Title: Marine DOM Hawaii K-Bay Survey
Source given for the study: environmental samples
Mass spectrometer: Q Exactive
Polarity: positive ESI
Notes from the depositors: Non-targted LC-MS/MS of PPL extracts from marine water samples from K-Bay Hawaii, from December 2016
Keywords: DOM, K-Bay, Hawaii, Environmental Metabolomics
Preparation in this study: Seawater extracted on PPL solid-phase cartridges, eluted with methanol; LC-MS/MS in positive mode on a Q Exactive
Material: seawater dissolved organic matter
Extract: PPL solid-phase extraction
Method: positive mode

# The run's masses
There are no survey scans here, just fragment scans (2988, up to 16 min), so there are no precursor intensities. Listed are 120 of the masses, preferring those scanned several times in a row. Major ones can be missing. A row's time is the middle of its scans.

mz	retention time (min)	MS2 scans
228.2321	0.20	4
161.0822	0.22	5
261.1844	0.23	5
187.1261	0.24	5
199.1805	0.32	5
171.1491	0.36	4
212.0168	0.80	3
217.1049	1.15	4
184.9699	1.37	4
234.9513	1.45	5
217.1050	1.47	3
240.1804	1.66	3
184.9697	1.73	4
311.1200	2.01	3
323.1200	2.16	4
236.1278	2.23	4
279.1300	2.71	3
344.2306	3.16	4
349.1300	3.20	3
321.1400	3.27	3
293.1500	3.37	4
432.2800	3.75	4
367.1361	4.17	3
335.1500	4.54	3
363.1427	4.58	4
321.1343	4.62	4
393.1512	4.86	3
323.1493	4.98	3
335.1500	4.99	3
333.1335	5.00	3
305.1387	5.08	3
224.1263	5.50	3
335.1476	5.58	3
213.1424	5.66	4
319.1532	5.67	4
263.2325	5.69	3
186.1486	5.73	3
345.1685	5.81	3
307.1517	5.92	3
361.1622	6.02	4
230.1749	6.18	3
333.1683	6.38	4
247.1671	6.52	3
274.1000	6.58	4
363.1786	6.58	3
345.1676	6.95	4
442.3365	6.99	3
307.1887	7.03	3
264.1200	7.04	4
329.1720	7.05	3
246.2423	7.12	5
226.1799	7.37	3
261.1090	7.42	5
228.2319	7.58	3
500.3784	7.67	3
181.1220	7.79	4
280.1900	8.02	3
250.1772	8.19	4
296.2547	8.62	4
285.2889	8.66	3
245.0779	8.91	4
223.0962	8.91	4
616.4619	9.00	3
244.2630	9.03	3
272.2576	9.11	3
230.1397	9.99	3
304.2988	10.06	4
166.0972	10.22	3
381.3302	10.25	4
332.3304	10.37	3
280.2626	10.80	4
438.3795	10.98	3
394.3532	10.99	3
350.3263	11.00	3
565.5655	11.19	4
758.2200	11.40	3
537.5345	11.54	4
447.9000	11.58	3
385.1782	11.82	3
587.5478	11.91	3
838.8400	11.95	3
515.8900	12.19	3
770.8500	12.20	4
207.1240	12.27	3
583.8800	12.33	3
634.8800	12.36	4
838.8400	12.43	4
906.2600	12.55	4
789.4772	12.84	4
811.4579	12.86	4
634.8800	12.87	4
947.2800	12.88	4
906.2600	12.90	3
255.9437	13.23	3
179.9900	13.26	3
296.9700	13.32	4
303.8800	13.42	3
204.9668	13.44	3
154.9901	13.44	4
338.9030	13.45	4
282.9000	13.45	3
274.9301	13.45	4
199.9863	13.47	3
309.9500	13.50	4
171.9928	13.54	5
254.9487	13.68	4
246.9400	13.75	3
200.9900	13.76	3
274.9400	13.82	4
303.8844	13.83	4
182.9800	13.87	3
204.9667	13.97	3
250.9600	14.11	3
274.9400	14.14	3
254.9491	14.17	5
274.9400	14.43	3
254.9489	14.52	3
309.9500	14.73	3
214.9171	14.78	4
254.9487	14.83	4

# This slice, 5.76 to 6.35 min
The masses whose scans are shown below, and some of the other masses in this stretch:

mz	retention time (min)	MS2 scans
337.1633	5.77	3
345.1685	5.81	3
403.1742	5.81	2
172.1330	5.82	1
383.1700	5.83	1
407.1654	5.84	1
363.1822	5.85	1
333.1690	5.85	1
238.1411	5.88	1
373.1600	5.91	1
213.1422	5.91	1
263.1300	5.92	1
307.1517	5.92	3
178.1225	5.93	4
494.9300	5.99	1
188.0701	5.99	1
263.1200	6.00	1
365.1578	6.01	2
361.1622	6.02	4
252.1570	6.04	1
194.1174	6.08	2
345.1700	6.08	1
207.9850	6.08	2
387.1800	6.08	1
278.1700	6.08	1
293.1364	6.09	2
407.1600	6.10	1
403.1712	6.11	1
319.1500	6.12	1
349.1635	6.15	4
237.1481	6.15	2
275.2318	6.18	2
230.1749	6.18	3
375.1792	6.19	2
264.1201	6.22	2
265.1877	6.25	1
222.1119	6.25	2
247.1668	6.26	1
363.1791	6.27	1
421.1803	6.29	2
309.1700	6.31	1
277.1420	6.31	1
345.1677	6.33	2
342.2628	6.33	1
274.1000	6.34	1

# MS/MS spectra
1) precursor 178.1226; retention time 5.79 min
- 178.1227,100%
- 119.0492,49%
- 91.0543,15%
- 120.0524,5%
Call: Composition C11H16NO+; not identified further.
Annotated peaks:
  178.1227 C11H16NO+ precursor
  119.0492 C8H7O+
  91.0543 C7H7+

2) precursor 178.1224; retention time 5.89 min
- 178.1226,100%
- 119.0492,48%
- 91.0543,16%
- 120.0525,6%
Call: Composition C11H16NO+; not identified further.
Annotated peaks:
  178.1226 C11H16NO+ precursor
  119.0492 C8H7O+
  91.0543 C7H7+

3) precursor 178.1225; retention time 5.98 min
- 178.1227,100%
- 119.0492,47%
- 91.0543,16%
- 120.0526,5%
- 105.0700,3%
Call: Composition C11H16NO+; not identified further.
Annotated peaks:
  178.1227 C11H16NO+ precursor
  119.0492 C8H7O+
  105.0700 C8H9+
  91.0543 C7H7+

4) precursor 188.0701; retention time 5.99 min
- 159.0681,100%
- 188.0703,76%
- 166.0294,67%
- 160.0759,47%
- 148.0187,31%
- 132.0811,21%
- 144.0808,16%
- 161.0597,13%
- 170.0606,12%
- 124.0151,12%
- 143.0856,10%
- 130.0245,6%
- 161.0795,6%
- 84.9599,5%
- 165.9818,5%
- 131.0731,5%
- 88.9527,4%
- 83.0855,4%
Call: Tentative composition C11H10NO2+. This spectrum alone may not be enough to confirm it.
Annotated peaks:
  188.0703 C11H10NO2+ precursor
  170.0606 C11H8NO+
  161.0597 C10H9O2+
  160.0759 C10H10NO+
  159.0681 C10H9NO+•
  144.0808 C10H10N+
  132.0811 C9H10N+

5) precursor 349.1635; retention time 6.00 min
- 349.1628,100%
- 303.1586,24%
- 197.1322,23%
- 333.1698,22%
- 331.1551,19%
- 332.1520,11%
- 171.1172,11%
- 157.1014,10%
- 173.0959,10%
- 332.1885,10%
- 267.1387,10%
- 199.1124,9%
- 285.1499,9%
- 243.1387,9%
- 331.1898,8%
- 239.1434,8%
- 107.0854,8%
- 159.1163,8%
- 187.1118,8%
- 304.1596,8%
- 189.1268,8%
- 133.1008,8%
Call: Composition C19H25O6+; not identified further.
Annotated peaks:
  349.1628 C19H25O6+ precursor
  331.1551 C19H23O5+
  303.1586 C18H23O4+
  285.1499 C18H21O3+
  267.1387 C18H19O2+
  243.1387 C16H19O2+
  239.1434 C17H19O+
  199.1124 C14H15O+
  197.1322 C15H17+
  189.1268 C13H17O+
  187.1118 C13H15O+
  173.0959 C12H13O+
  171.1172 C13H15+
  159.1163 C12H15+
  157.1014 C12H13+
  133.1008 C10H13+
  107.0854 C8H11+

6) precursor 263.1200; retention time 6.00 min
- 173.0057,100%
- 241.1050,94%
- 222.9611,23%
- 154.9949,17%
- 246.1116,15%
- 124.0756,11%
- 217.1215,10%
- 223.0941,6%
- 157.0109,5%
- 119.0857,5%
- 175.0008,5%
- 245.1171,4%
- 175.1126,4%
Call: Fragments with one fitting formula: 124.0756 C7H10NO+, 119.0857 C9H11+. Formula: undetermined. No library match.

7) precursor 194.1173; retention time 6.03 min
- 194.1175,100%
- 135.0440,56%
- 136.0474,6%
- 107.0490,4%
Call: Composition C11H16NO2+; not identified further.
Annotated peaks:
  194.1175 C11H16NO2+ precursor
  135.0440 C8H7O2+
  107.0490 C7H7O+

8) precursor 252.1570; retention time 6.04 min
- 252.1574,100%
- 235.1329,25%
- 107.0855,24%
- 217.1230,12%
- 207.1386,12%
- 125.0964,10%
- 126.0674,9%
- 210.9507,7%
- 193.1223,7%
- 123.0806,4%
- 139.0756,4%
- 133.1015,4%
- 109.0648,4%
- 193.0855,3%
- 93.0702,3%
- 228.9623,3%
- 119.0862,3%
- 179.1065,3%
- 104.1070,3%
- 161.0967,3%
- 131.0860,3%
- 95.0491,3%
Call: Composition C12H23NNaO3+; not identified further. Another ion of the same compound would help confirm this.
Annotated peaks:
  252.1574 C12H23NNaO3+ precursor
  193.1223 C12H17O2+
  179.1065 C11H15O2+
  161.0967 C11H13O+
  139.0756 C8H11O2+
  133.1015 C10H13+
  131.0860 C10H11+
  125.0964 C8H13O+
  123.0806 C8H11O+
  119.0862 C9H11+
  109.0648 C7H9O+
  107.0855 C8H11+
  104.1070 C5H14NO+
  95.0491 C6H7O+
  93.0702 C7H9+

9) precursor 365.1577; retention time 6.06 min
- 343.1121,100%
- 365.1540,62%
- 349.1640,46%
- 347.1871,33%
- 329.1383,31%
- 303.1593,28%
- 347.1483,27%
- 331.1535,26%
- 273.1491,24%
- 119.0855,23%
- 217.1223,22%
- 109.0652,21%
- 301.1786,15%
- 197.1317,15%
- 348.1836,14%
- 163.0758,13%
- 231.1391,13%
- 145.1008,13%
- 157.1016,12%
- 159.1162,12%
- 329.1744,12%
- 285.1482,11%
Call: Neutral losses: H2O to 347.1483, 2 H2O to 329.1383. Fragments with one fitting formula: 159.1162 C12H15+, 157.1016 C12H13+, 145.1008 C11H13+, 119.0855 C9H11+, 109.0652 C7H9O+. Formula: undetermined. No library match.

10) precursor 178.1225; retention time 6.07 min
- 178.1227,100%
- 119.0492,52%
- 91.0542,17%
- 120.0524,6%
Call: Composition C11H16NO+; not identified further.
Annotated peaks:
  178.1227 C11H16NO+ precursor
  119.0492 C8H7O+
  91.0542 C7H7+

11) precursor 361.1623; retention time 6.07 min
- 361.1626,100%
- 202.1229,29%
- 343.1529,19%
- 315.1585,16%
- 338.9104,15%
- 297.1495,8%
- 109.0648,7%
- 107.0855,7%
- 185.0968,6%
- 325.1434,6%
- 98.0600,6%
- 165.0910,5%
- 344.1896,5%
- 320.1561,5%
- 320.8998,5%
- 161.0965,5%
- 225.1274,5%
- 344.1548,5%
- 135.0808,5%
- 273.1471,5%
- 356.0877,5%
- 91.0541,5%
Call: C20H25O6+; most likely C20H24O6 as [M+H]+. No structure assigned. This scan alone may not settle the call.
Annotated peaks:
  361.1626 C20H25O6+ precursor
  343.1529 C20H23O5+
  325.1434 C20H21O4+
  315.1585 C19H23O4+
  297.1495 C19H21O3+
  225.1274 C16H17O+
  185.0968 C13H13O+
  165.0910 C10H13O2+
  161.0965 C11H13O+
  135.0808 C9H11O+
  109.0648 C7H9O+
  107.0855 C8H11+
  91.0541 C7H7+

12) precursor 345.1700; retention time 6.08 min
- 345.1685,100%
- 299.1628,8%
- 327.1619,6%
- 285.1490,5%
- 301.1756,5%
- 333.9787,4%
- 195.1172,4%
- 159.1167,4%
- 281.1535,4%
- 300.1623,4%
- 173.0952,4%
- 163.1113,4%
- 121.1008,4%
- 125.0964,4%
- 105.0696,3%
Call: Composition C20H25O5+; not identified further.
Annotated peaks:
  345.1685 C20H25O5+ precursor
  299.1628 C19H23O3+
  285.1490 C18H21O3+
  281.1535 C19H21O2+
  195.1172 C15H15+
  173.0952 C12H13O+
  163.1113 C11H15O+
  159.1167 C12H15+
  125.0964 C8H13O+
  121.1008 C9H13+
  105.0696 C8H9+
Chance of each structure:
  CC(C)C1CC2OC23C2(C)CCC4=C(COC4=O)C2CC2OC23C1=O as [M+H]+, p=0.17
  CC1CC2(C)C(CC3OC34C(C)C3(C)OC3C3OC324)C2=C1C(=O)OC2 as [M+H]+, p=0.12
  Nodosin, C=C1C(=O)C23CC1CC(O)C2C12COC(O)C1C(C)(C)CCC2OC3=O as [M+H-H2O]+, p=0.09
  Enmein, C=C1C(=O)C23CC1CCC2C12COC(O)C1C(C)(C)C(O)CC2OC3=O as [M+H-H2O]+, p=0.04
  C=C1CC23CC1CCC2C12CCC4OC1OC(=O)C4(C)C2C3C(=O)O as [M+H]+, p=0.04
  not listed, p=0.54

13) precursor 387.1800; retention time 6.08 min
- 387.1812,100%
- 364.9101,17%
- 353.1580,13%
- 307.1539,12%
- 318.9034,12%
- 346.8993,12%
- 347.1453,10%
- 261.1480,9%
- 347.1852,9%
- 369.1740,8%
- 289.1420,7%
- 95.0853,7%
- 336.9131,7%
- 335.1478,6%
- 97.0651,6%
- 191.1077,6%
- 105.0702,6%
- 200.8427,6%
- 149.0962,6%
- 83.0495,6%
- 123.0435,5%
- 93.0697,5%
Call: Tentative composition C22H27O6+.
Annotated peaks:
  387.1812 C22H27O6+ precursor
  335.1478 C18H23O6+
  307.1539 C17H23O5+
  289.1420 C17H21O4+
  261.1480 C16H21O3+
  191.1077 C12H15O2+
  149.0962 C10H13O+
  123.0435 C7H7O2+
  105.0702 C8H9+
  97.0651 C6H9O+
  95.0853 C7H11+
  93.0697 C7H9+
  83.0495 C5H7O+

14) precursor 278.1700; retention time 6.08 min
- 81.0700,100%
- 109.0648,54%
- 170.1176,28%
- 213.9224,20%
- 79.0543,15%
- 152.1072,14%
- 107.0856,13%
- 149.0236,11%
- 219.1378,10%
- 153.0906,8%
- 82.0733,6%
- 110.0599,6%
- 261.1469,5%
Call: Candidate ion formulas, none certain: C11H24N3O5+, score 0.57. If right, neutral C11H23N3O5, [M+H]+. Under C11H24N3O5+: fragments: 170.1176 C9H16NO2+, 153.0906 C9H13O2+, 152.1072 C9H14NO+, 149.0236 C8H5O3+, 110.0599 C6H8NO+, 109.0648 C7H9O+, 107.0856 C8H11+, 81.0700 C6H9+, 79.0543 C6H7+. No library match.

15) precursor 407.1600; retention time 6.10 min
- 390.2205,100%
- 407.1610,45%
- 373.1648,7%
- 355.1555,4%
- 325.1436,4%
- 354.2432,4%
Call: Tentative composition C22H28ClO5+. This scan alone may not settle the call. Much of the strong signal is not assigned to this ion.

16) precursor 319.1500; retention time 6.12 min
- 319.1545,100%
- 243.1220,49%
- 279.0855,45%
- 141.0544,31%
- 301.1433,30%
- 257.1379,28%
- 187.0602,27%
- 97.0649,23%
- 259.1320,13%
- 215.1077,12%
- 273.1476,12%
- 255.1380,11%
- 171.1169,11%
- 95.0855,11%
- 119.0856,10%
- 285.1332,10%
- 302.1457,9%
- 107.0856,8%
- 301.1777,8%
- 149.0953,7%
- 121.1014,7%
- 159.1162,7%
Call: Fragments with one fitting formula: 159.1162 C12H15+, 121.1014 C9H13+, 119.0856 C9H11+, 107.0856 C8H11+, 97.0649 C6H9O+, 95.0855 C7H11+. Formula: undetermined. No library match.

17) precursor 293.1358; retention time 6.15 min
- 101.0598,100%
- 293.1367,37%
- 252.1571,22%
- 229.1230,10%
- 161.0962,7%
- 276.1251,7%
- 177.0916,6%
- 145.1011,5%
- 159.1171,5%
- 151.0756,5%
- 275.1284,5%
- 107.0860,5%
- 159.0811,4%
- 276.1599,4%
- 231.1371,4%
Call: Fragments with one fitting formula: 101.0598 C5H9O2+. Candidate ion formulas, none certain: C14H20F3O3+, score 0.10. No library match.

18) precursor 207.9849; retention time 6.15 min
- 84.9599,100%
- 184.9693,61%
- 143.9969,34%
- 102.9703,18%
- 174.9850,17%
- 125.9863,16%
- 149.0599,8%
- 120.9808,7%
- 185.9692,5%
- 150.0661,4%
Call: Reads as inorganic or metal-containing ion.

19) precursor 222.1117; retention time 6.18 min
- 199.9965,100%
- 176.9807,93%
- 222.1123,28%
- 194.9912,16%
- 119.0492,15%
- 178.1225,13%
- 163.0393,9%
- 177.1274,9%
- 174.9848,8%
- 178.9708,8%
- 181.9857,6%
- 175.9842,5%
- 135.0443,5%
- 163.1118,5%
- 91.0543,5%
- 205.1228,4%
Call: Tentative composition C12H16NO3+. This scan alone may not settle the call. Much of the strong signal is not assigned to this ion.

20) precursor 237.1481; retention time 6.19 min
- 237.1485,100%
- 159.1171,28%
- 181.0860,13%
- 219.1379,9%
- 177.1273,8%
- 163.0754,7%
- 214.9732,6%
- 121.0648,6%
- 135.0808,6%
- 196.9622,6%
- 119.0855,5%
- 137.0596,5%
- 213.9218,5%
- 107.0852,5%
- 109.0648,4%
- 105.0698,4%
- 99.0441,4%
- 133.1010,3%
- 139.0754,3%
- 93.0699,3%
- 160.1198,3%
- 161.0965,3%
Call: Composition C14H21O3+; not identified further.
Annotated peaks:
  237.1485 C14H21O3+ precursor
  219.1379 C14H19O2+
  181.0860 C10H13O3+
  177.1273 C12H17O+
  163.0754 C10H11O2+
  161.0965 C11H13O+
  159.1171 C12H15+
  139.0754 C8H11O2+
  137.0596 C8H9O2+
  135.0808 C9H11O+
  133.1010 C10H13+
  121.0648 C8H9O+
  119.0855 C9H11+
  109.0648 C7H9O+
  107.0852 C8H11+
  105.0698 C8H9+
  99.0441 C5H7O2+
  93.0699 C7H9+

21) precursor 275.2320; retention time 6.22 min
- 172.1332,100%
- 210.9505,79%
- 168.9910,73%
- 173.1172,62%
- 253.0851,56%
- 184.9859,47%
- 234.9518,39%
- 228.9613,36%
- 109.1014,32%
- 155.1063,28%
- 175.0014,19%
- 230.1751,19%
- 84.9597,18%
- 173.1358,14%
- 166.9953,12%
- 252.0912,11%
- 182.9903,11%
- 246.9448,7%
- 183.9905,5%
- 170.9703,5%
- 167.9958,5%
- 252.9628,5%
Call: Tentative composition C14H31N2O3+. Another ion of the same compound would help confirm this. Much of the strong signal is not assigned to this ion.

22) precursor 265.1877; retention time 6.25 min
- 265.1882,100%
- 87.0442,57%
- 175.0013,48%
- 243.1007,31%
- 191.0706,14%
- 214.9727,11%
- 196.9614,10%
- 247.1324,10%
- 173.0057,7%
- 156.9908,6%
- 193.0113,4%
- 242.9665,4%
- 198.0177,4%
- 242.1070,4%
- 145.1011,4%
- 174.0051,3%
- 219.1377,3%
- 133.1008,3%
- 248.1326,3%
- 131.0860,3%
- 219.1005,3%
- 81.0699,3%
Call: Composition C13H26N2NaO2+; not identified further. Another ion of the same compound would help confirm this.

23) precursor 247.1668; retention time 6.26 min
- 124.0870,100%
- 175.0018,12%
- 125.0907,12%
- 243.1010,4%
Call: Tentative composition C12H19N6+.
Annotated peaks:
  124.0870 C6H10N3+

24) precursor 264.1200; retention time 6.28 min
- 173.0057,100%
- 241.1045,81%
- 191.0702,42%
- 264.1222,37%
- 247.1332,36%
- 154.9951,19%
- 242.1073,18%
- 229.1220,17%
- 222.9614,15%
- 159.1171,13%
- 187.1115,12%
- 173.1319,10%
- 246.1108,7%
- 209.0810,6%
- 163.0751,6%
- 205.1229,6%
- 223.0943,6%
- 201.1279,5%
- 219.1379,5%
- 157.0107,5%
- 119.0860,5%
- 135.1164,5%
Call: Tentative composition C12H19NNaO4+. Another ion of the same compound would help confirm this. Much of the strong signal is not assigned to this ion.

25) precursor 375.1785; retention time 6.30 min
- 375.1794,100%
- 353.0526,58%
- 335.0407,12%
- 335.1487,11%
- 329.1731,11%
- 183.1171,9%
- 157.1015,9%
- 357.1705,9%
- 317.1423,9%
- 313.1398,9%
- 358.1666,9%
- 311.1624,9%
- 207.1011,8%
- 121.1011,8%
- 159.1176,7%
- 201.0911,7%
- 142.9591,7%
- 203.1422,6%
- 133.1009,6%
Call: Tentative composition C21H27O6+. This scan alone may not settle the call.

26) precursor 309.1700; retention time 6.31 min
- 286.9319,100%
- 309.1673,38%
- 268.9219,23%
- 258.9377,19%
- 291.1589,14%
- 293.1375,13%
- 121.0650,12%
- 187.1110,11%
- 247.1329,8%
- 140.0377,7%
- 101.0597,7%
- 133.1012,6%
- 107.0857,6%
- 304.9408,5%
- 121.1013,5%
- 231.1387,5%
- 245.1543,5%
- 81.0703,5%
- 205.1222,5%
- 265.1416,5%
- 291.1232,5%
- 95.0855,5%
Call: Tentative composition C17H25O5+. This scan alone may not settle the call. Much of the strong signal is not assigned to this ion.

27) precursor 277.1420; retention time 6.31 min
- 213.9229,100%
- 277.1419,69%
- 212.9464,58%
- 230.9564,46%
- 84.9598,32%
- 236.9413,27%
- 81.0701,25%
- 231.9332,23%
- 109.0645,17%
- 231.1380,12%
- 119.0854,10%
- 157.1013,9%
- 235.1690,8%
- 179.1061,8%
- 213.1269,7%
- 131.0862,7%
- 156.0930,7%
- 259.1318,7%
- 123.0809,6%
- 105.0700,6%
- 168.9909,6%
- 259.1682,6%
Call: Composition C16H21O4+; not identified further. This scan alone may not settle the call. Much of the strong signal is not assigned to this ion.

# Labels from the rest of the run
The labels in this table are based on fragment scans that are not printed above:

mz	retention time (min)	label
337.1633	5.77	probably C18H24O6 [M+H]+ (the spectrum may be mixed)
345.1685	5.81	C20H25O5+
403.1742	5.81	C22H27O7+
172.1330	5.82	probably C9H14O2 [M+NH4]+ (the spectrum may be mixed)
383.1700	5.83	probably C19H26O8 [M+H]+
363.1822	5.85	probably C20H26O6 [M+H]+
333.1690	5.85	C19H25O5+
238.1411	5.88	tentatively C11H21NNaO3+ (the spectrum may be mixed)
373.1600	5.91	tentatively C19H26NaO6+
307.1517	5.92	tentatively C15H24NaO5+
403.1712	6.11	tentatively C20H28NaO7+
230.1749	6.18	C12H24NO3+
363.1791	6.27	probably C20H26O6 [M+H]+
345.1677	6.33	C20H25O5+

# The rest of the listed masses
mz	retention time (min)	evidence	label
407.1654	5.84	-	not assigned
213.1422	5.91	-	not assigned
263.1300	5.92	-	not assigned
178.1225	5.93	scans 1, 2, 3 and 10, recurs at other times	C11H16NO+ (perhaps background, or a peak's tail)
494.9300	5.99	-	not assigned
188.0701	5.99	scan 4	tentatively C11H10NO2+
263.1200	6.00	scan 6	not assigned
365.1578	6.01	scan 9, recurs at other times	not assigned (perhaps background, or a peak's tail)
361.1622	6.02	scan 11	probably C20H24O6 [M+H]+
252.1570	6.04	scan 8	probably C12H23NNaO3+
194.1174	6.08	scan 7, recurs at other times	C11H16NO2+ (perhaps background, or a peak's tail)
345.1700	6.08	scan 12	C20H25O5+
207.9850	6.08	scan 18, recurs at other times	probably an inorganic or metal-containing ion (perhaps background, or a peak's tail)
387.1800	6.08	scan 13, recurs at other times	tentatively C22H27O6+ (perhaps background, or a peak's tail)
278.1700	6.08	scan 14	not assigned
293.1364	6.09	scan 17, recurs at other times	not assigned (perhaps background, or a peak's tail)
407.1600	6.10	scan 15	tentatively C22H28ClO5+ (the spectrum may be mixed)
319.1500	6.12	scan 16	not assigned
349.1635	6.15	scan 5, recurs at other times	C19H25O6+ (perhaps background, or a peak's tail)
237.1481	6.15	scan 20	C14H21O3+
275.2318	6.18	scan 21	tentatively C14H31N2O3+ (the spectrum may be mixed)
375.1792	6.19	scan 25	tentatively C21H27O6+
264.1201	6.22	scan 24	tentatively C12H19NNaO4+ (the spectrum may be mixed)
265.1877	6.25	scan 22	probably C13H26N2NaO2+
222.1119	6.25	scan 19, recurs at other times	tentatively C12H16NO3+ (the spectrum may be mixed) (perhaps background, or a peak's tail)
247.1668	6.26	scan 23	tentatively C12H19N6+
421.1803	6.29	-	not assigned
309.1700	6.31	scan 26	tentatively C17H25O5+ (the spectrum may be mixed)
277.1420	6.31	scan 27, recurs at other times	probably C16H21O4+ (the spectrum may be mixed) (perhaps background, or a peak's tail)
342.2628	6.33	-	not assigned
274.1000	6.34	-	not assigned